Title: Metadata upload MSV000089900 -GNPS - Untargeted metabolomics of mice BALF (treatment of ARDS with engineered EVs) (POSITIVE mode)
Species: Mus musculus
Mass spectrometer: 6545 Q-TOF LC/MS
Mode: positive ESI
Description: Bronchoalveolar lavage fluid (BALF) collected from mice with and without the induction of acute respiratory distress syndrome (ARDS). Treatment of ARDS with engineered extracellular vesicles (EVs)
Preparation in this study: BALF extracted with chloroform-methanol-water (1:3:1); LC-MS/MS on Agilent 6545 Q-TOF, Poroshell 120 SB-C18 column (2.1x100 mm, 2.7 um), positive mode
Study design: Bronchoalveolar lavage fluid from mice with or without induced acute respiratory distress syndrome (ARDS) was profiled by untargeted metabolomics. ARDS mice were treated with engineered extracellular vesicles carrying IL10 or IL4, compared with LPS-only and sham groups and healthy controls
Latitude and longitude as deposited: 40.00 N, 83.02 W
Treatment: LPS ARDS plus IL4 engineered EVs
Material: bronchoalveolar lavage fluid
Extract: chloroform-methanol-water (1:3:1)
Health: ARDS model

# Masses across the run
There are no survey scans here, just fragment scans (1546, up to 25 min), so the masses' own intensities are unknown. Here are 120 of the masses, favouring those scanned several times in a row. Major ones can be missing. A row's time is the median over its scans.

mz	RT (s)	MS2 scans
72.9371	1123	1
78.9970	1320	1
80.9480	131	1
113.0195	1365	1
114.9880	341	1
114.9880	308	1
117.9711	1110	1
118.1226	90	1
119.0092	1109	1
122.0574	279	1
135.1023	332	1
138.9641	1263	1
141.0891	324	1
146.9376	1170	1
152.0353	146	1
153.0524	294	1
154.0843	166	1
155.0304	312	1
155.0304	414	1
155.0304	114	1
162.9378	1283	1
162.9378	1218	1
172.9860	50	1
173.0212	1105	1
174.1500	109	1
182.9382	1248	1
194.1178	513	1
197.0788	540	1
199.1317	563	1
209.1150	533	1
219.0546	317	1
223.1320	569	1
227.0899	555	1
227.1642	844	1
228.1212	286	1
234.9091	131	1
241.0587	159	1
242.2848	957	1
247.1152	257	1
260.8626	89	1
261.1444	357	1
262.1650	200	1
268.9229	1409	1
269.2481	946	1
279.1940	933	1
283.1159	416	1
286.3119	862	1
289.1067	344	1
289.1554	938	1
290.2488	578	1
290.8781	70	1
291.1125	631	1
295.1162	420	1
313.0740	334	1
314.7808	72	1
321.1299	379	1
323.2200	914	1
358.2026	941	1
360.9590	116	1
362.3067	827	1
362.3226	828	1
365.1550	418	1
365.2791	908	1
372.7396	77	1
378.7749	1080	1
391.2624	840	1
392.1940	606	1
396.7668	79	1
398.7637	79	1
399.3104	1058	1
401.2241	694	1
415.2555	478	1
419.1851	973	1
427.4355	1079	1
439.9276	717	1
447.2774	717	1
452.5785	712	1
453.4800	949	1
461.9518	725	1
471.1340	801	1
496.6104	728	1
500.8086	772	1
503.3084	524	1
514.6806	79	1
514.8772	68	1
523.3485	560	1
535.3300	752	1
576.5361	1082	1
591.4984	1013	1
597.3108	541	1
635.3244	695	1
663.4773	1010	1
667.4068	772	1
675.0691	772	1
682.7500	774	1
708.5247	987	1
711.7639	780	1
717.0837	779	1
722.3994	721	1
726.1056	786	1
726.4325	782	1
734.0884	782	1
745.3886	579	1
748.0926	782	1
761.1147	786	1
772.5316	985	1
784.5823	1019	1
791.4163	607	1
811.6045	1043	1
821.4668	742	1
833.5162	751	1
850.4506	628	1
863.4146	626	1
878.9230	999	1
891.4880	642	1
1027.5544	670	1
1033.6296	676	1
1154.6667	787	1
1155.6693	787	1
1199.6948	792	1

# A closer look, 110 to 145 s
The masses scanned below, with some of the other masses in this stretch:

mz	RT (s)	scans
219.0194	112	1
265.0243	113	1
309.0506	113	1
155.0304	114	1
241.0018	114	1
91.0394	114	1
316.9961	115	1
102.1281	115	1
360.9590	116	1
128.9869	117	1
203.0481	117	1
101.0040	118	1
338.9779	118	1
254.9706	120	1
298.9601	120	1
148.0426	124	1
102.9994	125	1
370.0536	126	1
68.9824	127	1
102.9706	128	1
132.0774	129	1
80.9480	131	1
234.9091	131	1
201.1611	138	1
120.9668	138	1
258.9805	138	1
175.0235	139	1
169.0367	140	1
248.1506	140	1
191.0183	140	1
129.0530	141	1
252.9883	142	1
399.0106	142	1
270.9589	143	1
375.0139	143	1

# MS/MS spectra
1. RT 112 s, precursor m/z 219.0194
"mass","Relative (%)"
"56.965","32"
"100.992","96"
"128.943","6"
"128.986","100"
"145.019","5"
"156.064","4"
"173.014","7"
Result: Probably not a sample metabolite as such: calcium adduct ion, CaC6H11O6+. Estimated probability 0.86.

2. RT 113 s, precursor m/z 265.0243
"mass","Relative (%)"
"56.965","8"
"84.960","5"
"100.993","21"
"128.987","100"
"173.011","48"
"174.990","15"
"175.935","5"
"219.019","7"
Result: Probably not a sample metabolite as such: calcium adduct ion, CaC7H13O8+. Estimated probability 0.84.

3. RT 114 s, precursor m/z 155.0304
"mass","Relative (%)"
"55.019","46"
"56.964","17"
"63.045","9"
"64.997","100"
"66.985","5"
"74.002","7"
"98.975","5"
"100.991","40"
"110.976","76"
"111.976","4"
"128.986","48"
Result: No formula scored well. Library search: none.

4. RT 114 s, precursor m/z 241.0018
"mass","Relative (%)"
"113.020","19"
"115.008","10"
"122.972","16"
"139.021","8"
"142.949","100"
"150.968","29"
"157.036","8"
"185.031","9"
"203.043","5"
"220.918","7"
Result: Likely inorganic or metal-containing ion. Estimated probability 0.80.

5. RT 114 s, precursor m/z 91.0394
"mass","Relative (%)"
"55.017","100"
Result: The ion is C3H7O3+. This scan alone may not settle the call.

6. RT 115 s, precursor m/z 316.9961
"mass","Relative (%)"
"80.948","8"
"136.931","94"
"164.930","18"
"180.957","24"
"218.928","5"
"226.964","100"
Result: Likely inorganic or metal-containing ion. Estimated probability 0.80.

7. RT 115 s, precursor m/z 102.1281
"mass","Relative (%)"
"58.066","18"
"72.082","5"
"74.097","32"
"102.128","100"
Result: Likely Triethylamine, CCN(CC)CC (C6H15N, [M+H]+). Estimated probability 0.70. Likely class: Organonitrogen compounds.
Structure candidates for C6H15N [M+H]+, most likely first: 0.70 Triethylamine, CCN(CC)CC; 0.30 none of these
Peak assignments: 58.066 C3H8N+ loss of C3H8; 72.082 C4H10N+ loss of C2H6; 74.097 C4H12N+ loss of C2H4; 102.128 C6H16N+ precursor

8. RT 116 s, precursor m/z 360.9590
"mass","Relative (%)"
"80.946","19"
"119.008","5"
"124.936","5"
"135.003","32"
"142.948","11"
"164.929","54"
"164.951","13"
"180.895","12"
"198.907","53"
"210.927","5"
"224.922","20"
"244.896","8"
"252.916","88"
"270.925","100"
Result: Likely inorganic or metal-containing ion. Estimated probability 0.80.

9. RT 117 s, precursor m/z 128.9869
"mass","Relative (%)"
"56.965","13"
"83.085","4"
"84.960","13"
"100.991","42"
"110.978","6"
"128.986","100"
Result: Probably not a sample metabolite as such: calcium adduct ion, CaC3H5O3+. Estimated probability 0.59.

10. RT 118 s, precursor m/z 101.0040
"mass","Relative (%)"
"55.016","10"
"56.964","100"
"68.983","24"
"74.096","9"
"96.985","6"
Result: Likely inorganic or metal-containing ion. Estimated probability 0.80.

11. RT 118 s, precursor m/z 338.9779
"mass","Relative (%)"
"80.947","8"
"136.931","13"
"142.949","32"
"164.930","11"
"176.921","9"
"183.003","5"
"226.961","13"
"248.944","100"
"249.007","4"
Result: Likely inorganic or metal-containing ion. Estimated probability 0.80.

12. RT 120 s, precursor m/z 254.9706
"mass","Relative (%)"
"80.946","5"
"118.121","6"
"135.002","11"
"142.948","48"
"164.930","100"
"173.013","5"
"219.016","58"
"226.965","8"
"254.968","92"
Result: Likely inorganic or metal-containing ion. Estimated probability 0.80.

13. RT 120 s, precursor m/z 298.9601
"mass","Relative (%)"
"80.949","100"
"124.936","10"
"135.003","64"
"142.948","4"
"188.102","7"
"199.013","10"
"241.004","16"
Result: Likely inorganic or metal-containing ion. This scan alone may not settle the call. Estimated probability 0.53.

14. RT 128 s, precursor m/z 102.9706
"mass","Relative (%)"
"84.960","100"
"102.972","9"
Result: Likely inorganic or metal-containing ion. This scan alone may not settle the call. Estimated probability 0.75.

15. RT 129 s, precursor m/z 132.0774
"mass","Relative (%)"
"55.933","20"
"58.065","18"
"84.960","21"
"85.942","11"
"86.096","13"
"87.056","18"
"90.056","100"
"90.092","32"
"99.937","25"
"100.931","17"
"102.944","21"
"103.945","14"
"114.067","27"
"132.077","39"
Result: Ion C4H10N3O2+, likely [M+H]+ of C4H9N3O2; structure open.

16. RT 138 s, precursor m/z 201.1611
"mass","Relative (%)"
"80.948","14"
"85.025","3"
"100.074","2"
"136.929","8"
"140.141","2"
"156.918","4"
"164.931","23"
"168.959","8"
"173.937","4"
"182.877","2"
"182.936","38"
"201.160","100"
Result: The ion is C10H21N2O2+. This scan alone may not settle the call.

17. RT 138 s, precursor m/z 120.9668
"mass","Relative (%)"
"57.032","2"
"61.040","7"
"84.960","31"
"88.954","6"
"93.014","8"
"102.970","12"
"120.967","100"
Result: Likely inorganic or metal-containing ion. Estimated probability 0.80.

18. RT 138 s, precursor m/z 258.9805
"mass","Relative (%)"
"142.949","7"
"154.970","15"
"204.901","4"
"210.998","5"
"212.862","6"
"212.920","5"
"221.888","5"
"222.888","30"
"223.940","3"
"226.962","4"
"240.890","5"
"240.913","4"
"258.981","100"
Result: Likely inorganic or metal-containing ion. This scan alone may not settle the call. Estimated probability 0.78.

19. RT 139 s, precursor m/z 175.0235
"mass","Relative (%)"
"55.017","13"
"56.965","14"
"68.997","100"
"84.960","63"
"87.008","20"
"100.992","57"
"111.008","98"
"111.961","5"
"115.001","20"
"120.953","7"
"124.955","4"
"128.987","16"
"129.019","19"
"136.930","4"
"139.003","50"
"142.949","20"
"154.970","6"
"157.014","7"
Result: Ion C6H7O6+, likely [M+H]+ of C6H6O6; structure open. Estimated probability 0.85.
Structure candidates, most likely first: 0.17 3,4-dihydroxyhexa-2,4-dienedioic acid, O=C(O)C=C(O)C(O)=CC(=O)O as [M+H]+; 0.10 Citric acid, O=C(O)CC(O)(CC(=O)O)C(=O)O as [M+H-H2O]+; 0.09 Aconitic acid, O=C(O)C=C(CC(=O)O)C(=O)O as [M+H]+; 0.03 2,4-dioxohexanedioic acid, O=C(O)CC(=O)CC(=O)C(=O)O as [M+H]+ (in silico); 0.61 none of these
Peak assignments: 55.017 C3H3O+; 68.997 C3HO2+; 87.008 C3H3O3+ loss of C3H4O3; 111.008 C5H3O3+ loss of CH2O2 + H2O; 129.019 C5H5O4+ loss of CH2O2; 157.014 C6H5O5+ loss of H2O

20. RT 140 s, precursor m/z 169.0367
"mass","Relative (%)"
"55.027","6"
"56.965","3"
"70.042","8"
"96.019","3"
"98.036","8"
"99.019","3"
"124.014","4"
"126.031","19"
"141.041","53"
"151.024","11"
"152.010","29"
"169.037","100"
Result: Level 2: Uric acid | C5H4N4O3 | [M+H]+ | O=c1[nH]c(=O)c2[nH]c(=O)[nH]c2[nH]1. Class: Imidazopyrimidines.
Peak assignments: 96.019 C3H2N3O+ loss of C2H3NO2; 98.036 C3H4N3O+ loss of C2HNO2; 124.014 C4H2N3O2+ loss of CH3NO; 141.041 C4H5N4O2+ loss of CO; 169.037 C5H5N4O3+ precursor

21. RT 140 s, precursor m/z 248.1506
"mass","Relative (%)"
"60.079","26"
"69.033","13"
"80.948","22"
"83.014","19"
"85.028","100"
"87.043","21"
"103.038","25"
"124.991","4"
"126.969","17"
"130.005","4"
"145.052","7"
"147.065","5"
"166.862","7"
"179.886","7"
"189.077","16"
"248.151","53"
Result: The ion is C11H22NO5+. This scan alone may not settle the call.

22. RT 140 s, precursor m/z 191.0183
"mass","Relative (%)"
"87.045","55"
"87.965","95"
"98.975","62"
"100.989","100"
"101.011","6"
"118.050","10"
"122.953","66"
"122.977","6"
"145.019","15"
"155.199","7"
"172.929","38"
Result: Elutes with scan 20, and together they fit one molecule, C5H4N4O3, as [M+H]+ there and [M+Na]+ here. Without that clue: Tentative composition C6H7O7+. This scan alone may not settle the call. Some main peaks are unassigned, so the spectrum may be mixed.

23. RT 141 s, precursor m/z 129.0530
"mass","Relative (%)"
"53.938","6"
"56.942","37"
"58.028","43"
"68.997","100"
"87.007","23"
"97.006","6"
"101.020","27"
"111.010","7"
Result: Precursor loses C3H6 to 87.007. No formula scored well. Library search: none.

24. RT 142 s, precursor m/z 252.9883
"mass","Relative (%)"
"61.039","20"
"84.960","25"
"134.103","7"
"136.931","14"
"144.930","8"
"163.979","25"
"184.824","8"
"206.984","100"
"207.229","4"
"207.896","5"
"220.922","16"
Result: Likely inorganic or metal-containing ion. Estimated probability 0.80.

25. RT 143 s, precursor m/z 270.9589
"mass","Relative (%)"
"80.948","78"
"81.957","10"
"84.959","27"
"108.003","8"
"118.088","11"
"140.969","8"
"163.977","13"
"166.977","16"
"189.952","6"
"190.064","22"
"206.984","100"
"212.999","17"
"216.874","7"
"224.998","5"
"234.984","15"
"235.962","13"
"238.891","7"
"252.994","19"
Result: Likely inorganic or metal-containing ion. This scan alone may not settle the call. Estimated probability 0.78.

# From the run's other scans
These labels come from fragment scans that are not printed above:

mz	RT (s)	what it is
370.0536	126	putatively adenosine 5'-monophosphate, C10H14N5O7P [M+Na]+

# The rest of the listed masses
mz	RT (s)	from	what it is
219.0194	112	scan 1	probably a calcium adduct ion
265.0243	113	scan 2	probably a calcium adduct ion
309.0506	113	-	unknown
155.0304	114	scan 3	unknown
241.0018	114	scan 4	probably an inorganic or metal-containing ion
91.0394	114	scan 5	probably C3H7O3+
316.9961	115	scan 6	probably an inorganic or metal-containing ion
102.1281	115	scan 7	likely Triethylamine, C6H15N [M+H]+, usually a lab contaminant
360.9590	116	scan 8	probably an inorganic or metal-containing ion
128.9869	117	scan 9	probably a calcium adduct ion
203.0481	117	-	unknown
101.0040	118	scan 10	probably an inorganic or metal-containing ion
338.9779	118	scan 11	probably an inorganic or metal-containing ion
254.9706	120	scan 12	probably an inorganic or metal-containing ion
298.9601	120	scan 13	probably an inorganic or metal-containing ion
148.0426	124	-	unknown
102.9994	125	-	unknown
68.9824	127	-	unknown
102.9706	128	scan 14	probably an inorganic or metal-containing ion
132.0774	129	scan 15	probably C4H9N3O2 [M+H]+
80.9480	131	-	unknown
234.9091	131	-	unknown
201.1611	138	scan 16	probably C10H21N2O2+
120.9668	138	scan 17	probably an inorganic or metal-containing ion
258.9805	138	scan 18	probably an inorganic or metal-containing ion
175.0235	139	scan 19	probably C6H6O6 [M+H]+
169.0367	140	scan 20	putatively Uric acid, C5H4N4O3 [M+H]+
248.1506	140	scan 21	probably C11H22NO5+
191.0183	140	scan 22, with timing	tentatively C6H7O7+ (the spectrum may be mixed), though it may just be [M+Na]+ of the molecule that gives 169.0367 (putatively Uric acid)
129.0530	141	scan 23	unknown
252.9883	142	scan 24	probably an inorganic or metal-containing ion
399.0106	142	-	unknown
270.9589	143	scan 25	probably an inorganic or metal-containing ion
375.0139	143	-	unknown